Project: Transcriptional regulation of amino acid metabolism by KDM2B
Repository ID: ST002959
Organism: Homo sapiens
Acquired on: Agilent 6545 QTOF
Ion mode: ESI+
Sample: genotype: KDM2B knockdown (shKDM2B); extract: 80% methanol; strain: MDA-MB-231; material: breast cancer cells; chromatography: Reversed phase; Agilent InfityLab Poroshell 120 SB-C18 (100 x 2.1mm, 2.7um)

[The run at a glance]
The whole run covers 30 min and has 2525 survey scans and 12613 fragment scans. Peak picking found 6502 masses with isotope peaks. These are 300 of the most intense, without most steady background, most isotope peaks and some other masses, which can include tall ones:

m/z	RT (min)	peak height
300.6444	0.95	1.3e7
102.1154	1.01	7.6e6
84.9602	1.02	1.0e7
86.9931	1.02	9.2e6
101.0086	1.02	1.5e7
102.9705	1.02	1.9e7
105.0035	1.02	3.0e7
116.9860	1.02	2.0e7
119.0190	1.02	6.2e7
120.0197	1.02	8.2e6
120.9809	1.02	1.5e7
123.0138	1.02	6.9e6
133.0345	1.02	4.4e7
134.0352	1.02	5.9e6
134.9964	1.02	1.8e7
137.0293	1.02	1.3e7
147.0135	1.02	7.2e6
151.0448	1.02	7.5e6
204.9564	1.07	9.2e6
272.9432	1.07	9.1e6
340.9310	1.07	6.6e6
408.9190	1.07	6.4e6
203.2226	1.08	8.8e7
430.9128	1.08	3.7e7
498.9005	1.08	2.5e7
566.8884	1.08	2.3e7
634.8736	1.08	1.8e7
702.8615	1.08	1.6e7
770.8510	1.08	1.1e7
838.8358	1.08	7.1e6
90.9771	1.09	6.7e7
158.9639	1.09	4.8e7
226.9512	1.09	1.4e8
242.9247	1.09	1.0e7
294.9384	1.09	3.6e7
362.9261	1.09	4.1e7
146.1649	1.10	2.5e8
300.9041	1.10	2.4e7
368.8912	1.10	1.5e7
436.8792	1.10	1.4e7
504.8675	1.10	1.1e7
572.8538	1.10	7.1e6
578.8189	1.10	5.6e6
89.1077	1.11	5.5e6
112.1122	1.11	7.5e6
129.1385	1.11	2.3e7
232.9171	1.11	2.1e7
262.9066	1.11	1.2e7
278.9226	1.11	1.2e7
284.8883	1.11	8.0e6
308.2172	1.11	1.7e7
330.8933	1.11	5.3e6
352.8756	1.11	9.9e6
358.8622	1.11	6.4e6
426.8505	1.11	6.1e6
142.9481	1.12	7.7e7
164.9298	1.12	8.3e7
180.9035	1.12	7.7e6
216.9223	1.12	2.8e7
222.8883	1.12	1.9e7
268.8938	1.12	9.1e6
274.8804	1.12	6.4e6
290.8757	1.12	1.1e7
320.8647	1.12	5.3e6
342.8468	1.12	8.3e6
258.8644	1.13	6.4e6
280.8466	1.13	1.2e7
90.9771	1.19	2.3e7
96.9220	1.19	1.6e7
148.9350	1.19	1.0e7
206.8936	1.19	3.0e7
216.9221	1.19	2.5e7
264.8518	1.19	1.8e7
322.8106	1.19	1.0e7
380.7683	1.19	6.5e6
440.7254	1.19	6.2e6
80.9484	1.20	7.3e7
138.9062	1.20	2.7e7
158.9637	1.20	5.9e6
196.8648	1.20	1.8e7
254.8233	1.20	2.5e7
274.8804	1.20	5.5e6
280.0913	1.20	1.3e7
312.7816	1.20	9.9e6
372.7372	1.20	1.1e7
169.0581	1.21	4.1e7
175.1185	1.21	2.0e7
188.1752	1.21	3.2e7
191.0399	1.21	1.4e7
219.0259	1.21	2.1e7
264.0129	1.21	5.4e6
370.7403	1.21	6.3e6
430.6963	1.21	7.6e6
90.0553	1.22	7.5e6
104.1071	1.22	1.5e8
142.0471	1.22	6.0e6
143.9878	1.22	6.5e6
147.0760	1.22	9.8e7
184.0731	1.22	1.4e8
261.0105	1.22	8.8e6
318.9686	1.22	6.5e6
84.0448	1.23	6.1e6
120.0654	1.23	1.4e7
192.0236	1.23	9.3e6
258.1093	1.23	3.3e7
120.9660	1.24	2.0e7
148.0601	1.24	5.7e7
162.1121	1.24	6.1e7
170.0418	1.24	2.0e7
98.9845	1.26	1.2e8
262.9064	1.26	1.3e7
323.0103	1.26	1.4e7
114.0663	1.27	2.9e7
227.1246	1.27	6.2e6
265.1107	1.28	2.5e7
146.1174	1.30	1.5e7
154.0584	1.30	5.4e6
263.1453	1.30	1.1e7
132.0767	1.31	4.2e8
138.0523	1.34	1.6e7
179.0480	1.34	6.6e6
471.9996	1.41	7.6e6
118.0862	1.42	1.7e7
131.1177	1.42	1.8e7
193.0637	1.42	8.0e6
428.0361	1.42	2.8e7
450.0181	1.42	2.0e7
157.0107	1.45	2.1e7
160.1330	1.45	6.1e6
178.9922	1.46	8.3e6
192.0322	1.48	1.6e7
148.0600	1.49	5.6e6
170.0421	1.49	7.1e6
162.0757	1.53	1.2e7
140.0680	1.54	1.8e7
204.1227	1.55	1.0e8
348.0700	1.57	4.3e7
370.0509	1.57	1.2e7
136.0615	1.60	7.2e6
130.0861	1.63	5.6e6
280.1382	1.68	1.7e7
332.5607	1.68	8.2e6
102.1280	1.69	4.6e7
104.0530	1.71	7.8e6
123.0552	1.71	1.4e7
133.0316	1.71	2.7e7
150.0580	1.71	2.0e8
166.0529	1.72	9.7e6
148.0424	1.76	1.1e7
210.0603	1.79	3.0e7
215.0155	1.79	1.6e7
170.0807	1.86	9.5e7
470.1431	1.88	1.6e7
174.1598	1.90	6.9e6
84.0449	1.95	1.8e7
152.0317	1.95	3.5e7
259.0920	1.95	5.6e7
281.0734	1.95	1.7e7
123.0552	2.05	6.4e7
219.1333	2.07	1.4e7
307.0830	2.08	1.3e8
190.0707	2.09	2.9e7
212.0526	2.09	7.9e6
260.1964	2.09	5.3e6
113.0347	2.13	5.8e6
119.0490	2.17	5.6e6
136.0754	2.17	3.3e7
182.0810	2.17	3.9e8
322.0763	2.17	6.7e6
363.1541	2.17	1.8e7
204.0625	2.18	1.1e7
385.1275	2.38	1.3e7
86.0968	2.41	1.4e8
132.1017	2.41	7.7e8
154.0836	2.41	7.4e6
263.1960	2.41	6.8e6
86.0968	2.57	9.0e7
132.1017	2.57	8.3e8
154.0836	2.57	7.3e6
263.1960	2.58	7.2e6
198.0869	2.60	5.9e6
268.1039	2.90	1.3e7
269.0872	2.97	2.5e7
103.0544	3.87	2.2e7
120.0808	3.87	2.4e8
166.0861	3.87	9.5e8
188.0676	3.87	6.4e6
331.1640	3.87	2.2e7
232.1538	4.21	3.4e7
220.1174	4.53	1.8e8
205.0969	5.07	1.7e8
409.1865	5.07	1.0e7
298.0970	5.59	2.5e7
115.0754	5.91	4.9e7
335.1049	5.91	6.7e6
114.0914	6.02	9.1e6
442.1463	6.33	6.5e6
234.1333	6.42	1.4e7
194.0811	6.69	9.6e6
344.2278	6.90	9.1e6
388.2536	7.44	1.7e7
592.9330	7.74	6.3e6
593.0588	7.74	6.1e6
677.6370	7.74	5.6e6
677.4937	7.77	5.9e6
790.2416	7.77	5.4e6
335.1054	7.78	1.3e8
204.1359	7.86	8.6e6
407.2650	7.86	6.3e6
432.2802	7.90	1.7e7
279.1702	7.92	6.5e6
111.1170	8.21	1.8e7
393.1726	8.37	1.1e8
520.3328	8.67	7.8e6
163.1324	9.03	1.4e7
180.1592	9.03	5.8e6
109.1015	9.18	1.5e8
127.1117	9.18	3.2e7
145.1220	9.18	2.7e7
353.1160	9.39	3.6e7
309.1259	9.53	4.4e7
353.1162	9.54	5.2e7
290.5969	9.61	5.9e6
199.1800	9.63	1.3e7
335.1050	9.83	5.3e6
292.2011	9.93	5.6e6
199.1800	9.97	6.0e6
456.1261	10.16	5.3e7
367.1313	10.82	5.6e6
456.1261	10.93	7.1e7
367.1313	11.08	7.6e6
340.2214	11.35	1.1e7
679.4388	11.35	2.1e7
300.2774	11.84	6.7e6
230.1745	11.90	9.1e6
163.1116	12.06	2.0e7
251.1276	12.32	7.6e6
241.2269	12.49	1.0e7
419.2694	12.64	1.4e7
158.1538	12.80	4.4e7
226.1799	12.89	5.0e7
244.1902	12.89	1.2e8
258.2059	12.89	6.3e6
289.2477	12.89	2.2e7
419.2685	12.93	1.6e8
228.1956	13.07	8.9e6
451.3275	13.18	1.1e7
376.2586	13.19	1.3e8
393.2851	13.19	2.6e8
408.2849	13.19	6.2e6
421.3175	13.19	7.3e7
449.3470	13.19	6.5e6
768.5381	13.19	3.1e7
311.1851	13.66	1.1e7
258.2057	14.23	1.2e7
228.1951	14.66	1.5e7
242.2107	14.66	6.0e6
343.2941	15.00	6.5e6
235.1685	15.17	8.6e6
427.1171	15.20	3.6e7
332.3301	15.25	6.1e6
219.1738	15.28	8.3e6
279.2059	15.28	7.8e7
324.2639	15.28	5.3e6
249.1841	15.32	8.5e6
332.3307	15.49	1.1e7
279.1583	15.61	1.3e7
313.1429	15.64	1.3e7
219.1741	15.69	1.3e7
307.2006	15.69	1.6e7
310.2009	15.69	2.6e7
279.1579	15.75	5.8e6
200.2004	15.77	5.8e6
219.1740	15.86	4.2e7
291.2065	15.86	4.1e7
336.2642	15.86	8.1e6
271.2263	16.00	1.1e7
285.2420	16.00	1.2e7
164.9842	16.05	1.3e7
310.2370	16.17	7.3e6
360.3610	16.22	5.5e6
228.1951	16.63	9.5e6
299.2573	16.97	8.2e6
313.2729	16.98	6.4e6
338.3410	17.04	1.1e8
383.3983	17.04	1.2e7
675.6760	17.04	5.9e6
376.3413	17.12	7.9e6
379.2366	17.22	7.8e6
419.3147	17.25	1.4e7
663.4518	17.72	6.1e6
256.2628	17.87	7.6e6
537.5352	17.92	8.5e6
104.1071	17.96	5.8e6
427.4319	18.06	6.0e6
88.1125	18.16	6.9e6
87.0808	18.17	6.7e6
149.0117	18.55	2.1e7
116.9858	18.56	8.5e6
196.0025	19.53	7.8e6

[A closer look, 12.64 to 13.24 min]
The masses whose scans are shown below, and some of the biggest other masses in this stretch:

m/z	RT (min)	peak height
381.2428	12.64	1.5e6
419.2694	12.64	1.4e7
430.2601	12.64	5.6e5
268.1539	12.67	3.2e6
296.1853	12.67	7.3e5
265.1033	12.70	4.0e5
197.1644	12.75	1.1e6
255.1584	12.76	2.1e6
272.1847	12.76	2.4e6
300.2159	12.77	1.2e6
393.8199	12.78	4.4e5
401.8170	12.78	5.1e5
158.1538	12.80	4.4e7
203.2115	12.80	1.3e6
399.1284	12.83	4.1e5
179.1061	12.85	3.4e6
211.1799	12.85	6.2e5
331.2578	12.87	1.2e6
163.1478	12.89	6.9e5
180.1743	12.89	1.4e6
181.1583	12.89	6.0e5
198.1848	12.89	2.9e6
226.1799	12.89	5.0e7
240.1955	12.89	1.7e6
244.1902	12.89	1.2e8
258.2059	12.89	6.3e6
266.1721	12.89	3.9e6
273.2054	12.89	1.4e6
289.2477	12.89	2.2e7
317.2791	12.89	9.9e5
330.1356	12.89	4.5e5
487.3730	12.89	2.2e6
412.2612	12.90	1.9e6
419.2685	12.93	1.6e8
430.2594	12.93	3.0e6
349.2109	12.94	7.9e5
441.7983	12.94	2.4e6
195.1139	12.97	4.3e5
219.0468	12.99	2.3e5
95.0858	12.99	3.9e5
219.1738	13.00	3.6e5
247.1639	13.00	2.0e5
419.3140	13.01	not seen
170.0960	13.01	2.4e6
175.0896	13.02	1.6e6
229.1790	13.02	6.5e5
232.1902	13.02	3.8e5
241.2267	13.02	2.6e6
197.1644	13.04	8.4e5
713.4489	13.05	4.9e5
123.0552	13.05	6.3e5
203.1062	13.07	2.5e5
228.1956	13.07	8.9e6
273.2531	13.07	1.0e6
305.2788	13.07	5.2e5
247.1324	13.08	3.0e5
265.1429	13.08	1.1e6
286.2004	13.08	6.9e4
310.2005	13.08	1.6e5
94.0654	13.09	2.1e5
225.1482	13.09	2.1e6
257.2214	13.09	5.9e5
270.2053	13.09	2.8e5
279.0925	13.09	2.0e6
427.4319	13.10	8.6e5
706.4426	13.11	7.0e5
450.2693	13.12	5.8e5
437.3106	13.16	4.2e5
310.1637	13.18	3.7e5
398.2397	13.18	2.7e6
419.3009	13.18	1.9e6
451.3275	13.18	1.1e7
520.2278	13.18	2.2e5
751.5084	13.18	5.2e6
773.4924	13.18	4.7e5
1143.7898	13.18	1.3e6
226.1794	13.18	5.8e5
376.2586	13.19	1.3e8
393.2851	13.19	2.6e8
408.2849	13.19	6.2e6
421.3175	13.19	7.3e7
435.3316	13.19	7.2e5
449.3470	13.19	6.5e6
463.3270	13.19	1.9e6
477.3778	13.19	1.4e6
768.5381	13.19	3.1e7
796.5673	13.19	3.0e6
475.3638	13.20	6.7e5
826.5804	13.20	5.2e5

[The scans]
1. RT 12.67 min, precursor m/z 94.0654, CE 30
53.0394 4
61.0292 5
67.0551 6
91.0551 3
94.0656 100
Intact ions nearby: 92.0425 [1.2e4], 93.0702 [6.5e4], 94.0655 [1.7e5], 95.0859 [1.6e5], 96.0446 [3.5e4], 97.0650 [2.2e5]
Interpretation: Tentative composition C6H8N+. Confidence 0.89.
Fragment ions:
- 53.0394 C4H5+ (C2H3N lost)
- 67.0551 C5H7+ (HCN lost)
- 94.0656 C6H8N+ (precursor)

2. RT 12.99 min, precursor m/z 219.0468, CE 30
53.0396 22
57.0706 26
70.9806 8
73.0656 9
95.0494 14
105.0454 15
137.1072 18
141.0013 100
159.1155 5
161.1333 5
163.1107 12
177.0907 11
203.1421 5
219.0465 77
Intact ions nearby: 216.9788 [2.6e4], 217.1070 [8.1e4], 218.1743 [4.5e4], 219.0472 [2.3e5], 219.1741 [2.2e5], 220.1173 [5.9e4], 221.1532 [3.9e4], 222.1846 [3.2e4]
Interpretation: Tentative composition C12H11O2S+. This ion alone may not settle the call. Confidence 0.75.
Fragment ions:
- 53.0396 C4H5+ (C8H6O2S lost)
- 95.0494 C6H7O+ (C6H4OS lost)
- 141.0013 C6H5O2S+ (C6H6 lost)
- 219.0465 C12H11O2S+ (precursor)

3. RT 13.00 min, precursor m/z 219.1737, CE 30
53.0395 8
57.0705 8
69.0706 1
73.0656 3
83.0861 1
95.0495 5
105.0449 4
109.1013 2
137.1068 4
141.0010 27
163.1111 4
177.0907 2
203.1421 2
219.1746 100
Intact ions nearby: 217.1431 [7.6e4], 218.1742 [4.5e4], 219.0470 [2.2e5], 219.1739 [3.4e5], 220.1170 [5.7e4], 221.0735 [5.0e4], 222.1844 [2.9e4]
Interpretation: Tentative composition C15H23O+.

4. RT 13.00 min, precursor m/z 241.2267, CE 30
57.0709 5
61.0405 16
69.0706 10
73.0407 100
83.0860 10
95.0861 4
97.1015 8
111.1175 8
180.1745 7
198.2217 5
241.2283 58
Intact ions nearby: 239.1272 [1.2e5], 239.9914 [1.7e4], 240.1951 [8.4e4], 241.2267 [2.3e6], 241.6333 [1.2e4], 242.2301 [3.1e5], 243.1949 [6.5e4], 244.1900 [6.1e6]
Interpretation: Ion C14H29N2O+, likely [M+H]+ of C14H28N2O; structure open. Confidence 0.88.
Chance of each structure for C14H28N2O [M+H]+:
- 4-undecylimidazolidin-2-one, CCCCCCCCCCCC1CNC(=O)N1 0.08
- 5,5-dipentyl-1,3-diazinan-2-one, CCCCCC1(CCCCC)CNC(=O)NC1 0.07
- 4,5,6-tri(propan-2-yl)-1,3-diazepan-2-one, CC(C)C1CNC(=O)NC(C(C)C)C1C(C)C 0.04
- CCCCCC1(CCCCC)CCNC(=O)N1 (in silico) 0.03
- none of these 0.78
Fragment ions:
- 57.0709 C4H9+ (C10H20N2O lost)
- 69.0706 C5H9+ (C9H20N2O lost)
- 73.0407 C2H5N2O+ (C12H24 lost)
- 83.0860 C6H11+ (C8H18N2O lost)
- 97.1015 C7H13+ (C7H16N2O lost)
- 111.1175 C8H15+ (C6H14N2O lost)
- 180.1745 C12H22N+ (C2H7NO lost)
- 198.2217 C13H28N+ (HNCO lost)
- 241.2283 C14H29N2O+ (precursor)

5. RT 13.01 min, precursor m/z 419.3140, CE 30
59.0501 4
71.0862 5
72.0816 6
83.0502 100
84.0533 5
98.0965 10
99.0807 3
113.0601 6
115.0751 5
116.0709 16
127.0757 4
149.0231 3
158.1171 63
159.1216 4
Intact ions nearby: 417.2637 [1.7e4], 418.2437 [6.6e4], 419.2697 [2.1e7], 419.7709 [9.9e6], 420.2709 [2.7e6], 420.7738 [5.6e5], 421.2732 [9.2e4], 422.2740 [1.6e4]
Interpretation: Ion formula C26H43O4+; adduct and structure open. A better scan would help confirm this. Confidence 0.93.
Chance of each structure for C26H42O4 [M+H]+:
- Diisononyl phthalate, CC(C)CCCCCCOC(=O)c1ccccc1C(=O)OCCCCCCC(C)C 0.07
- Octyl decyl phthalate, CCCCCCCCCCOC(=O)c1ccccc1C(=O)OCCCCCCCC 0.03
- Maxacalcitol, C=C1C(=CC=C2CCCC3(C)C2CCC3C(C)OCCC(C)(C)O)CC(O)CC1O 0.03
- none of these 0.87
Fragment ions:
- 71.0862 C5H11+
- 83.0502 C5H7O+
- 113.0601 C6H9O2+
- 115.0751 C6H11O2+
- 127.0757 C7H11O2+

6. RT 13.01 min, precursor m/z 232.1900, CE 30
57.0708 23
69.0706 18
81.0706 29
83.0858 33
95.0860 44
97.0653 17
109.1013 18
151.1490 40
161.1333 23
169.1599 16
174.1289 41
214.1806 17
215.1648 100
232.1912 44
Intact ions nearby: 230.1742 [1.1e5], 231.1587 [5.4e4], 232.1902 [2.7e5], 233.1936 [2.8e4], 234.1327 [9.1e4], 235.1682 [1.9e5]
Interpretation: Ion C12H26NO3+, likely [M+NH4]+ of C12H22O3; structure open. Confidence 0.83.
Fragment ions:
- 57.0708 C4H9+ (C8H17NO3 lost)
- 69.0706 C5H9+ (C7H17NO3 lost)
- 81.0706 C6H9+
- 83.0858 C6H11+ (C6H15NO3 lost)
- 95.0860 C7H11+
- 97.0653 C6H9O+
- 109.1013 C8H13+
- 151.1490 C11H19+
- 161.1333 C12H17+
- 169.1599 C11H21O+ (CH5NO2 lost)
- 214.1806 C12H24NO2+ (H2O lost)
- 215.1648 C12H23O3+ (NH3 lost)
- 232.1912 C12H26NO3+ (precursor)

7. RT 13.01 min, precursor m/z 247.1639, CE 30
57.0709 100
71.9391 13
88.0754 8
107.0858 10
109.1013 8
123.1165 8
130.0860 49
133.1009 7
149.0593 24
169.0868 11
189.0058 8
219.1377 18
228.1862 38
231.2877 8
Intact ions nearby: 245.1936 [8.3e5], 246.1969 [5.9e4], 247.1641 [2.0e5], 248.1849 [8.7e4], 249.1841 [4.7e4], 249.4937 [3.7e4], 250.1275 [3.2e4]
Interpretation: Tentative composition C11H23N2O4+. A better scan would help confirm this. Confidence 0.71.
Fragment ions:
- 57.0709 C4H9+ (C7H14N2O4 lost)
- 88.0754 C4H10NO+ (C7H13NO3 lost)
- 107.0858 C8H11+
- 109.1013 C8H13+ (C3H10N2O4 lost)
- 123.1165 C9H15+ (C2H8N2O4 lost)
- 130.0860 C6H12NO2+ (C5H11NO2 lost)
- 133.1009 C10H13+
- 169.0868 C9H13O3+

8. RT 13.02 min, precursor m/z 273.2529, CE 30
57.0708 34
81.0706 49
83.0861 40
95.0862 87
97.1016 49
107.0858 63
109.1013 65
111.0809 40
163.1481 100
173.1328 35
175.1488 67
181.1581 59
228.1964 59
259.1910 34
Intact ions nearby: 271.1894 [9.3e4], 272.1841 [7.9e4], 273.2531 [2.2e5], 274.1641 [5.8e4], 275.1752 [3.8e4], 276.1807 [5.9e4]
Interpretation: Losses from the precursor: C2H7N to 228.1964. By mass alone: 97.1016 C7H13+, 83.0861 C6H11+. Formula candidates: C15H33N2O2+, score 0.33. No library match.

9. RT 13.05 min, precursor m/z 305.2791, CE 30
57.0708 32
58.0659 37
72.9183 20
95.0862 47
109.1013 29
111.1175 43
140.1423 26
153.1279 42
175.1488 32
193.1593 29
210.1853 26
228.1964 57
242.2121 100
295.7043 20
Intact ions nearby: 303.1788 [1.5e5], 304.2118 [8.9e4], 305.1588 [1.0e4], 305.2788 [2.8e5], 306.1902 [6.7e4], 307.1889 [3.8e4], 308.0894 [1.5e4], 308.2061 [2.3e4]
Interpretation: By mass alone: 95.0862 C7H11+. Formula candidates: C16H37N2O3+, score 0.34. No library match.

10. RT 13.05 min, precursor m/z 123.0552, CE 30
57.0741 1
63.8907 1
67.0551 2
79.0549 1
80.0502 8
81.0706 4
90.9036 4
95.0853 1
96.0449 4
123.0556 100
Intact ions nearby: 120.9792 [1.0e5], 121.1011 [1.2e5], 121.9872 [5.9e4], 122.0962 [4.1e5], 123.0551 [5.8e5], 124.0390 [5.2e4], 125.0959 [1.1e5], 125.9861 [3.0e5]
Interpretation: [M+H]+ of C6H6N2O, probably Nicotinamide, NC(=O)c1cccnc1. Confidence 0.88. Likely class: Pyridines and derivatives.
Chance of each structure for C6H6N2O [M+H]+:
- Nicotinamide, NC(=O)c1cccnc1 0.88
- Isonicotinamide, NC(=O)c1ccncc1 0.06
- none of these 0.06
Fragment ions:
- 67.0551 C5H7+ (CN2O lost)
- 80.0502 C5H6N+ (HNCO lost)
- 96.0449 C5H6NO+ (HCN lost)
- 123.0556 C6H7N2O+ (precursor)

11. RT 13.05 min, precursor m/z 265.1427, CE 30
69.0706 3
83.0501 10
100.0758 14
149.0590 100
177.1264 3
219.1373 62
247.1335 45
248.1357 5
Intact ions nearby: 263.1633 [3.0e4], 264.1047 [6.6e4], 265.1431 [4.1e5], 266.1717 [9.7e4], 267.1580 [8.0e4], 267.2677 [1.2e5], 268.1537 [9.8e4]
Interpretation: Ion formula C15H21O4+; adduct and structure open. A better scan would help confirm this.

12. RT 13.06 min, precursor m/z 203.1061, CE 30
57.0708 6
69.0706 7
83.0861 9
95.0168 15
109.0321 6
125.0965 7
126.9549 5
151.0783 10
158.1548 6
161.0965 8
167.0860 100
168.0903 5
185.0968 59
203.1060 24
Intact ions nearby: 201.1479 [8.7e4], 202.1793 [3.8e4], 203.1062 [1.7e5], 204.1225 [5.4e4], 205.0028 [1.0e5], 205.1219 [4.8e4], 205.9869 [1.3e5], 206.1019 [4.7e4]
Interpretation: Ion C13H15O2+, likely [M+H]+ of C13H14O2; structure open. Confidence 0.75.
Fragment ions:
- 57.0708 C4H9+ (C9H6O2 lost)
- 69.0706 C5H9+ (C8H6O2 lost)
- 83.0861 C6H11+ (C7H4O2 lost)
- 161.0965 C11H13O+ (C2H2O lost)
- 167.0860 C13H11+ (2 H2O lost)
- 185.0968 C13H13O+ (H2O lost)
- 203.1060 C13H15O2+ (precursor)

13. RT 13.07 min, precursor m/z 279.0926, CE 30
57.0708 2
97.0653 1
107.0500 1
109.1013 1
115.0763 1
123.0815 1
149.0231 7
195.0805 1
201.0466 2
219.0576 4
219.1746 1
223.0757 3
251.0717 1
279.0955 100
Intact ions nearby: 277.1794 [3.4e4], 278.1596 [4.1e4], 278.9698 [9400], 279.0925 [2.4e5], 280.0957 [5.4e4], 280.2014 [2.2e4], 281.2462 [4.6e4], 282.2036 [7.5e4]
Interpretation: Tentative composition C18H16OP+. A better scan would help confirm this.

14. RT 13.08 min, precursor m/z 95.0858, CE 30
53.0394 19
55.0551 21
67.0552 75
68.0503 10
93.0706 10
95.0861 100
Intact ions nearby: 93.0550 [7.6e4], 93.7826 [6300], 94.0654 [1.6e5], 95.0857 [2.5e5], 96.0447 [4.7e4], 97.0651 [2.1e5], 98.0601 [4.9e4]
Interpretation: Ion formula C7H11+; adduct and structure open. Confidence 1.00.
Fragment ions:
- 53.0394 C4H5+ (C3H6 lost)
- 55.0551 C4H7+ (C3H4 lost)
- 67.0552 C5H7+ (C2H4 lost)
- 95.0861 C7H11+ (precursor)

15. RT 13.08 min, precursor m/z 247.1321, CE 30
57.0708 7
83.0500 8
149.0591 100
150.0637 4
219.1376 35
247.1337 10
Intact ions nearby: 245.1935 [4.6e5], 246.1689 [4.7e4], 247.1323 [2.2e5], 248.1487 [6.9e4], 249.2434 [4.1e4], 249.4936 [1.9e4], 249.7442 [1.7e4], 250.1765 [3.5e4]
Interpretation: Ion formula C15H19O3+; adduct and structure open.

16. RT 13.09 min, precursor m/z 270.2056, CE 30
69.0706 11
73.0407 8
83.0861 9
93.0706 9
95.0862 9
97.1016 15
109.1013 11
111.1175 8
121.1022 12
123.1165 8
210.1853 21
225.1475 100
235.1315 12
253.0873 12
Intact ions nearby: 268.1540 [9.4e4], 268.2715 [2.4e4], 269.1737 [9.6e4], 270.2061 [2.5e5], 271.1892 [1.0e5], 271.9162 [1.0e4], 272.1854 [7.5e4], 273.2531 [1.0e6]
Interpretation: Tentative composition C15H28NO3+. This ion alone may not settle the call.

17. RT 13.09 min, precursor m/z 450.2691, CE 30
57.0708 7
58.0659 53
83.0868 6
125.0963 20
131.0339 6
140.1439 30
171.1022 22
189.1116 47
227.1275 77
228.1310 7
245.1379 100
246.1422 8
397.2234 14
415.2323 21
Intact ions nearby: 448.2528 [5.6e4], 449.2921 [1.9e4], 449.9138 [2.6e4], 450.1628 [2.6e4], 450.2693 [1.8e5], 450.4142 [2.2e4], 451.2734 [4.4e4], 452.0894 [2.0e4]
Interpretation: Ion formula C21H40NO9+; adduct and structure open.

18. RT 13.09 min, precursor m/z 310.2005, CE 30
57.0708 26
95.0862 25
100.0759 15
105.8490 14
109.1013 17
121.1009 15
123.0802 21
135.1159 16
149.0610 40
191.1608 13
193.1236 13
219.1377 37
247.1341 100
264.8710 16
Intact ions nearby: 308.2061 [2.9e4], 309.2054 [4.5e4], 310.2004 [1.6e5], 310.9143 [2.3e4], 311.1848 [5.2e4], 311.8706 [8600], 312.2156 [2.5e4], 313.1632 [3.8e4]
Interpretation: Ion C17H28NO4+, likely [M+NH4]+ of C17H24O4; structure open. Confidence 0.78.
Fragment ions:
- 57.0708 C4H9+
- 95.0862 C7H11+
- 109.1013 C8H13+
- 121.1009 C9H13+ (C8H15NO4 lost)
- 123.0802 C8H11O+ (C9H17NO3 lost)
- 149.0610 C9H9O2+ (C8H19NO2 lost)
- 193.1236 C12H17O2+ (C5H11NO2 lost)
- 219.1377 C14H19O2+ (C3H9NO2 lost)
- 247.1341 C15H19O3+

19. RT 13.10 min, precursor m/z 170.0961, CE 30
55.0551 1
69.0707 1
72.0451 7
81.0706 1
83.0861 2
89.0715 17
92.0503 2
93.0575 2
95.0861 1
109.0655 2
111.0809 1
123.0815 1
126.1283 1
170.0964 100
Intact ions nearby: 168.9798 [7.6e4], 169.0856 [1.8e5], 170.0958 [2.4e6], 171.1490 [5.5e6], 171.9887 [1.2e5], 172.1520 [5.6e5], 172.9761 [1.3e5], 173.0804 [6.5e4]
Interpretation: Ion formula C12H12N+; adduct and structure open. May be an in-source fragment.

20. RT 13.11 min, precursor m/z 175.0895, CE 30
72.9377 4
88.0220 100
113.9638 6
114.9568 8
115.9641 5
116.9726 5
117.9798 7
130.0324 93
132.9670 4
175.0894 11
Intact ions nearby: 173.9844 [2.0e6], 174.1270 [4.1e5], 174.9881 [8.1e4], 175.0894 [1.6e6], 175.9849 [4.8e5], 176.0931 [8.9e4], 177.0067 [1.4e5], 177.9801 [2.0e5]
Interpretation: Ion C7H15N2OS+, likely [M+H]+ of C7H14N2OS; structure open. Confidence 0.89.
Chance of each structure for C7H14N2OS [M+H]+:
- N,N-dimethylmorpholine-4-carbothioamide, CN(C)C(=S)N1CCOCC1 0.37
- none of these 0.63
Fragment ions:
- 88.0220 C3H6NS+ (C4H9NO lost)
- 130.0324 C5H8NOS+ (C2H7N lost)
- 175.0894 C7H15N2OS+ (precursor)

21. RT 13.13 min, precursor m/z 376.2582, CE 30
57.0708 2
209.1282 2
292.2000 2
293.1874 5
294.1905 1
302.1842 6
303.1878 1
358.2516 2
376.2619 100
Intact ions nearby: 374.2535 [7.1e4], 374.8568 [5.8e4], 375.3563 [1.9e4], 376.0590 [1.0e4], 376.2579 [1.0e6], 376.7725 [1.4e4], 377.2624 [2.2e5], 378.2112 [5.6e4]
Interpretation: Ion formula C21H34N3O3+; adduct and structure open.

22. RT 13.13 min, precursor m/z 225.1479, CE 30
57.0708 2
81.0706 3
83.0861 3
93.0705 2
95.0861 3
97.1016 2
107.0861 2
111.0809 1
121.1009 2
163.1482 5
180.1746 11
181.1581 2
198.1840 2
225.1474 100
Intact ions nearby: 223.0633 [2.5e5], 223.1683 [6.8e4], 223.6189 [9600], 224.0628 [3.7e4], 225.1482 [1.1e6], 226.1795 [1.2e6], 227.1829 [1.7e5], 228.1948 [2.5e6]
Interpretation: Losses from the precursor: CO2 to 181.1581. By mass alone: 163.1482 C12H19+, 111.0809 C7H11O+, 107.0861 C8H11+, 97.1016 C7H13+, 95.0861 C7H11+, 93.0705 C7H9+, 83.0861 C6H11+, 81.0706 C6H9+. No confident formula. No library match.

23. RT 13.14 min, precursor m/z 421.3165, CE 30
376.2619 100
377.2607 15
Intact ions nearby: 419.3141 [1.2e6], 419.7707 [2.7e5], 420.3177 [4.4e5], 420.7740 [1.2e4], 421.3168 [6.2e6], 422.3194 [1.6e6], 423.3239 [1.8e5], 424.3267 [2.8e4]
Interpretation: Tentative composition C23H41N4O3+.

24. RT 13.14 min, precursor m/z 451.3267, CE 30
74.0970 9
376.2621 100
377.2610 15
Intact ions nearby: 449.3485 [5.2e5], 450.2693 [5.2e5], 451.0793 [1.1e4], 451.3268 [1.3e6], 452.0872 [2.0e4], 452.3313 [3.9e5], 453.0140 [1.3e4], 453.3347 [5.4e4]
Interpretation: By mass alone: 74.0970 C4H12N+. Formula candidates: C24H43N4O4+, score 0.63. If right, neutral C24H42N4O4, [M+H]+. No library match.

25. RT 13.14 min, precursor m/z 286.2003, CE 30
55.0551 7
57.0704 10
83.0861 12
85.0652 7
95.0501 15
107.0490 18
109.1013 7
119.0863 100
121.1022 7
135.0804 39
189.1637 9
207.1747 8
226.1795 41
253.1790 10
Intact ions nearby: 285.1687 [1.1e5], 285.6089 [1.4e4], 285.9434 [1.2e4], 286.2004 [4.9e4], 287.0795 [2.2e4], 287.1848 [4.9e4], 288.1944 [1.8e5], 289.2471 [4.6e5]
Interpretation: Tentative composition C15H28NO4+. Confidence 0.79.
Fragment ions:
- 55.0551 C4H7+
- 57.0704 C4H9+
- 83.0861 C6H11+
- 85.0652 C5H9O+
- 95.0501 C6H7O+ (C9H21NO3 lost)
- 107.0490 C7H7O+
- 109.1013 C8H13+ (C7H15NO4 lost)
- 119.0863 C9H11+
- 121.1022 C9H13+ (C6H15NO4 lost)
- 135.0804 C9H11O+
- 189.1637 C14H21+
- 207.1747 C14H23O+ (CH5NO3 lost)

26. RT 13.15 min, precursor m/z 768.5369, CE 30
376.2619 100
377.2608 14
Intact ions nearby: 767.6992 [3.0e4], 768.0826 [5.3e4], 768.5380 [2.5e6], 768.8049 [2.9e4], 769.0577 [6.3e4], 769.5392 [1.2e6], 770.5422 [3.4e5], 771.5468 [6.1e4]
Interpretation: Appears at about the same time as scan 21, and together they fit one molecule, C21H33N3O3, as [M+H]+ there and [2M+NH4]+ here. [2M+NH4]+ of C21H33N3O3, probably CC(C)(C)C(=O)Nc1cc(NC(=O)C(C)(C)C)cc(NC(=O)C(C)(C)C)c1. This ion alone may not settle the call. Confidence 0.72.
Fragment ions:
- 376.2619 C23H36O4+•
- 377.2608 C25H33N2O+

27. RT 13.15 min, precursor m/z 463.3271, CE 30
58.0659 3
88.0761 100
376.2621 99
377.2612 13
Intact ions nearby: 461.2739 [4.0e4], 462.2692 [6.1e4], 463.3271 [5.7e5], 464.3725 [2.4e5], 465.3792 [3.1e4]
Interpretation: By mass alone: 88.0761 C4H10NO+. Formula candidates: C25H43N4O4+, score 0.19. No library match.

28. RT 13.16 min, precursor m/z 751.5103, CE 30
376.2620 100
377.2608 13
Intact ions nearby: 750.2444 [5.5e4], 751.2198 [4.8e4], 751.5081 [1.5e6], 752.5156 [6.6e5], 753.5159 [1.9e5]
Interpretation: Appears at about the same time as scan 21, and together they fit one molecule, C21H33N3O3, as [M+H]+ there and [2M+H]+ here. [2M+H]+ of C21H33N3O3, probably CC(C)(C)C(=O)Nc1cc(NC(=O)C(C)(C)C)cc(NC(=O)C(C)(C)C)c1. This ion alone may not settle the call. Confidence 0.72.
Fragment ions:
- 376.2620 C23H36O4+•
- 377.2608 C25H33N2O+

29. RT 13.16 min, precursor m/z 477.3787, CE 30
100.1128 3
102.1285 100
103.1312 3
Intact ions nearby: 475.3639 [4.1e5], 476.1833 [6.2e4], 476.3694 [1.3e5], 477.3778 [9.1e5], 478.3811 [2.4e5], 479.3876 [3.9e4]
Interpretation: By mass alone: 102.1285 C6H16N+. Formula candidates: C27H49N4O3+, score 0.53. If right, neutral C27H48N4O3, [M+H]+. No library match.

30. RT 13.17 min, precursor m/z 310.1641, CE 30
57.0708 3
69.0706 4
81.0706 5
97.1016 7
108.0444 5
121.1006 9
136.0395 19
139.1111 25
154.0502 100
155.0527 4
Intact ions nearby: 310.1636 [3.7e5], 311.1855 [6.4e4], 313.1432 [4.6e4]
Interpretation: Ion formula C16H24NO5+; adduct and structure open. Confidence 0.95.
Fragment ions:
- 69.0706 C5H9+
- 81.0706 C6H9+
- 97.1016 C7H13+
- 108.0444 C6H6NO+
- 121.1006 C9H13+ (C7H11NO5 lost)
- 136.0395 C7H6NO2+ (C9H18O3 lost)
- 154.0502 C7H8NO3+ (C9H16O2 lost)

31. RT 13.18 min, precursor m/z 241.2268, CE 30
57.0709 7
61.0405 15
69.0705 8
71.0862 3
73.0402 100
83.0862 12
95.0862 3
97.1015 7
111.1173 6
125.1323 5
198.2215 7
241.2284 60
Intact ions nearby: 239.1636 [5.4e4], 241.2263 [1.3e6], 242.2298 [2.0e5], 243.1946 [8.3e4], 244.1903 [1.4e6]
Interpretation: Ion C14H29N2O+, likely [M+H]+ of C14H28N2O; structure open. Confidence 0.89.
Chance of each structure for C14H28N2O [M+H]+:
- 4-undecylimidazolidin-2-one, CCCCCCCCCCCC1CNC(=O)N1 0.08
- 5,5-dipentyl-1,3-diazinan-2-one, CCCCCC1(CCCCC)CNC(=O)NC1 0.07
- 4,5,6-tri(propan-2-yl)-1,3-diazepan-2-one, CC(C)C1CNC(=O)NC(C(C)C)C1C(C)C 0.04
- CCCCCC1(CCCCC)CCNC(=O)N1 (in silico) 0.03
- none of these 0.78
Fragment ions:
- 57.0709 C4H9+ (C10H20N2O lost)
- 69.0705 C5H9+ (C9H20N2O lost)
- 73.0402 C2H5N2O+ (C12H24 lost)
- 83.0862 C6H11+ (C8H18N2O lost)
- 97.1015 C7H13+ (C7H16N2O lost)
- 111.1173 C8H15+ (C6H14N2O lost)
- 125.1323 C9H17+ (C5H12N2O lost)
- 198.2215 C13H28N+ (HNCO lost)
- 241.2284 C14H29N2O+ (precursor)

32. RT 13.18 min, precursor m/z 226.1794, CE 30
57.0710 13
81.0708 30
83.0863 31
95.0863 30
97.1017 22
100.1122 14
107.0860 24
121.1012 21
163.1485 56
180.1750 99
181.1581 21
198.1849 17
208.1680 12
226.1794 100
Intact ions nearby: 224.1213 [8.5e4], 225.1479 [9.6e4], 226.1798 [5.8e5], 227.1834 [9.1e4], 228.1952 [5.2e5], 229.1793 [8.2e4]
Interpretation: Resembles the [M+H-H2O]+ spectrum of Brassylic acid (O=C(O)CCCCCCCCCCCC(=O)O, m/z 227.1642); the precursor differs by +HN -O. Ion formula C13H24NO2+. The link is tentative.
Fragment ions:
- 81.0708 C6H9+ (C7H15NO2 lost)
- 83.0863 C6H11+ (C7H13NO2 lost)
- 95.0863 C7H11+ (C6H13NO2 lost)
- 97.1017 C7H13+ (C6H11NO2 lost)
- 107.0860 C8H11+ (C5H13NO2 lost)
- 121.1012 C9H13+ (C4H11NO2 lost)
- 163.1485 C12H19+ (CH5NO2 lost)
- 180.1750 C12H22N+ (CH2O2 lost)
- 226.1794 C13H24NO2+ (precursor)

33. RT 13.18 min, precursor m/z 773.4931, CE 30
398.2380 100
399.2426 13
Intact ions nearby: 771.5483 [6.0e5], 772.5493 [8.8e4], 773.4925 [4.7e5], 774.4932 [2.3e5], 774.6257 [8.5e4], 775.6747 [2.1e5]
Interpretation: Appears at about the same time as scan 26, and together they fit one molecule, C21H33N3O3, as [2M+NH4]+ there and [2M+Na]+ here. The ion is then C42H66N6NaO6+.
Fragment ions:
- 398.2380 C16H33N5NaO5+

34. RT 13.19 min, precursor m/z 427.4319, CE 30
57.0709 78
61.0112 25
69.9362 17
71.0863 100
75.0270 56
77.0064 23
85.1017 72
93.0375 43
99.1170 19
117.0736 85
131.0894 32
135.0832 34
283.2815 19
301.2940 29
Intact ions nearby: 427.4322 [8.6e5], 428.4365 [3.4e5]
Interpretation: By mass alone: 99.1170 C7H15+, 85.1017 C6H13+, 71.0863 C5H11+. No confident formula. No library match.

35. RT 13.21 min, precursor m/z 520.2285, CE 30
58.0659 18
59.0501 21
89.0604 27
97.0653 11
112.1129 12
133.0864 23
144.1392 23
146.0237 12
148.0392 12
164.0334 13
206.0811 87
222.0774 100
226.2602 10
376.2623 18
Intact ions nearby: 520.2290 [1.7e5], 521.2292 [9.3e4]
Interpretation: By mass alone: 144.1392 C8H18NO+, 133.0864 C6H13O3+, 112.1129 C7H14N+, 97.0653 C6H9O+, 89.0604 C4H9O2+. No confident formula. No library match.

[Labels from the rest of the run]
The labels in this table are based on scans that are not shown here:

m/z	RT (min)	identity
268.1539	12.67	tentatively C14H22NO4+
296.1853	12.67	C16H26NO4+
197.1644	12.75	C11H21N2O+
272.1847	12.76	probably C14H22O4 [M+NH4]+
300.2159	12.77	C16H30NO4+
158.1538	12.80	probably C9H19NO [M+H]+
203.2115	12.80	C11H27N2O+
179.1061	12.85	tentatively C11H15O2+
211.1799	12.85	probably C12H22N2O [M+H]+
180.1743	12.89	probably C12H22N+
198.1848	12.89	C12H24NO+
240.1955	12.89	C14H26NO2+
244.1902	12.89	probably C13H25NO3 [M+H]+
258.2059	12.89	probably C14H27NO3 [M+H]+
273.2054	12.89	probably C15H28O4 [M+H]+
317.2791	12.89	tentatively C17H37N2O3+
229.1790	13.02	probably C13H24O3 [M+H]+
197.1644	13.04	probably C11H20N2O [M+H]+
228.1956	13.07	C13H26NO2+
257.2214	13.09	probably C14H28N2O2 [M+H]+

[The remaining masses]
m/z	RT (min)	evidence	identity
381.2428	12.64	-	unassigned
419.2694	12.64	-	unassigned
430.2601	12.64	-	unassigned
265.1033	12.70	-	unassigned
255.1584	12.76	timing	probably [M+H]+ of the molecule that gives 272.1847 (C14H22O4)
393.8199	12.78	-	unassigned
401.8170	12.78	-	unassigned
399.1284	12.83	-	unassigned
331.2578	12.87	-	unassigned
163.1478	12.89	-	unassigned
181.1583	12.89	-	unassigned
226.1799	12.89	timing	probably [M+H-H2O]+ of the molecule that gives 244.1902 (C13H25NO3)
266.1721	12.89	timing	probably [M+Na]+ of the molecule that gives 244.1902 (C13H25NO3)
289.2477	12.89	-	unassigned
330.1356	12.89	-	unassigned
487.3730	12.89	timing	probably [2M+H]+ of the molecule that gives 244.1902 (C13H25NO3)
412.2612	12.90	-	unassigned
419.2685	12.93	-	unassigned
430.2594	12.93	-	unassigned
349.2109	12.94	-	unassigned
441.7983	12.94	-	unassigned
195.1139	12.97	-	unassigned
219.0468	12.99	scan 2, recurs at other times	tentatively C12H11O2S+ (perhaps background, or a peak's tail)
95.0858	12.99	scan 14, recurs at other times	C7H11+ (perhaps background, or a peak's tail)
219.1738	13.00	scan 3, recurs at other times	tentatively C15H23O+ (perhaps background, or a peak's tail)
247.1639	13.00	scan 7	tentatively C11H23N2O4+
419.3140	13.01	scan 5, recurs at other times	probably C26H43O4+ (not in the survey scan, so doubtful) (perhaps background, or a peak's tail)
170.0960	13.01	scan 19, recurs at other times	probably C12H12N+ (perhaps background, or a peak's tail)
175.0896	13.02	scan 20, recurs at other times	probably C7H14N2OS [M+H]+ (perhaps background, or a peak's tail)
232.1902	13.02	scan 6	probably C12H22O3 [M+NH4]+
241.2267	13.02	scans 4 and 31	probably C14H28N2O [M+H]+
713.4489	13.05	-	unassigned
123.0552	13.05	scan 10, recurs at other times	likely Nicotinamide, C6H6N2O [M+H]+ (perhaps background, or a peak's tail)
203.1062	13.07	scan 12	probably C13H14O2 [M+H]+
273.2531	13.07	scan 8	unassigned
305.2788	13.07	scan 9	unassigned
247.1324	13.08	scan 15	probably C15H19O3+
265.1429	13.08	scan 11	probably C15H21O4+
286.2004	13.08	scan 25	tentatively C15H28NO4+
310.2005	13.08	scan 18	probably C17H24O4 [M+NH4]+
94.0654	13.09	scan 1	tentatively C6H8N+
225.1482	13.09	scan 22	unassigned
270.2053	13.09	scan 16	tentatively C15H28NO3+
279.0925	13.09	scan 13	tentatively C18H16OP+
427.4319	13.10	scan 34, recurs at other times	unassigned (perhaps background, or a peak's tail)
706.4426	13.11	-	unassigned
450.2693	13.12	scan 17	probably C21H40NO9+
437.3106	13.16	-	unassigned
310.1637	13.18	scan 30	C16H24NO5+
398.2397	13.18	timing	probably [M+Na]+ of the molecule that gives 751.5084 (C21H33N3O3), usually a lab contaminant
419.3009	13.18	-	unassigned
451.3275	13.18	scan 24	unassigned
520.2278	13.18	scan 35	unassigned
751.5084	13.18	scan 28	likely CC(C)(C)C(=O)Nc1cc(NC(=O)C(C)(C)C)cc(NC(=O)C(C)(C)C)c1, C21H33N3O3 [2M+H]+, usually a lab contaminant
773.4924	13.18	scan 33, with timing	probably [2M+Na]+ of the molecule that gives 768.5381 (C21H33N3O3), usually a lab contaminant
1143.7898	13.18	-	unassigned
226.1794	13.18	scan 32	C13H24NO2+
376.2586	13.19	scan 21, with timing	probably [M+H]+ of the molecule that gives 768.5381 (C21H33N3O3), usually a lab contaminant
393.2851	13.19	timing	probably [M+NH4]+ of the molecule that gives 768.5381 (C21H33N3O3), usually a lab contaminant
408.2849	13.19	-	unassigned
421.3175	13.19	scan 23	tentatively C23H41N4O3+
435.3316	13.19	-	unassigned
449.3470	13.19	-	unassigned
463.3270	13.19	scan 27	unassigned
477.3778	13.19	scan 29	unassigned
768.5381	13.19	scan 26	likely CC(C)(C)C(=O)Nc1cc(NC(=O)C(C)(C)C)cc(NC(=O)C(C)(C)C)c1, C21H33N3O3 [2M+NH4]+, usually a lab contaminant
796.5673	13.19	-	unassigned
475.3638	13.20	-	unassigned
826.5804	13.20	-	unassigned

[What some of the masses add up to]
- At 12.76 min, 2 masses probably come from one molecule, C14H22O4: 272.1847 [M+NH4]+ and 255.1584 [M+H]+.
- At 12.89 min, 4 masses probably come from one molecule, C13H25NO3: 244.1902 [M+H]+, 266.1721 [M+Na]+, 226.1799 [M+H-H2O]+ and 487.3730 [2M+H]+.
- At 13.18 min, 2 masses probably come from one molecule, likely CC(C)(C)C(=O)Nc1cc(NC(=O)C(C)(C)C)cc(NC(=O)C(C)(C)C)c1 (C21H33N3O3), usually a lab contaminant: 751.5084 [2M+H]+ and 398.2397 [M+Na]+.
- At 13.19 min, 4 masses probably come from one molecule, likely CC(C)(C)C(=O)Nc1cc(NC(=O)C(C)(C)C)cc(NC(=O)C(C)(C)C)c1 (C21H33N3O3), usually a lab contaminant: 768.5381 [2M+NH4]+, 376.2586 [M+H]+, 393.2851 [M+NH4]+ and 773.4924 [2M+Na]+.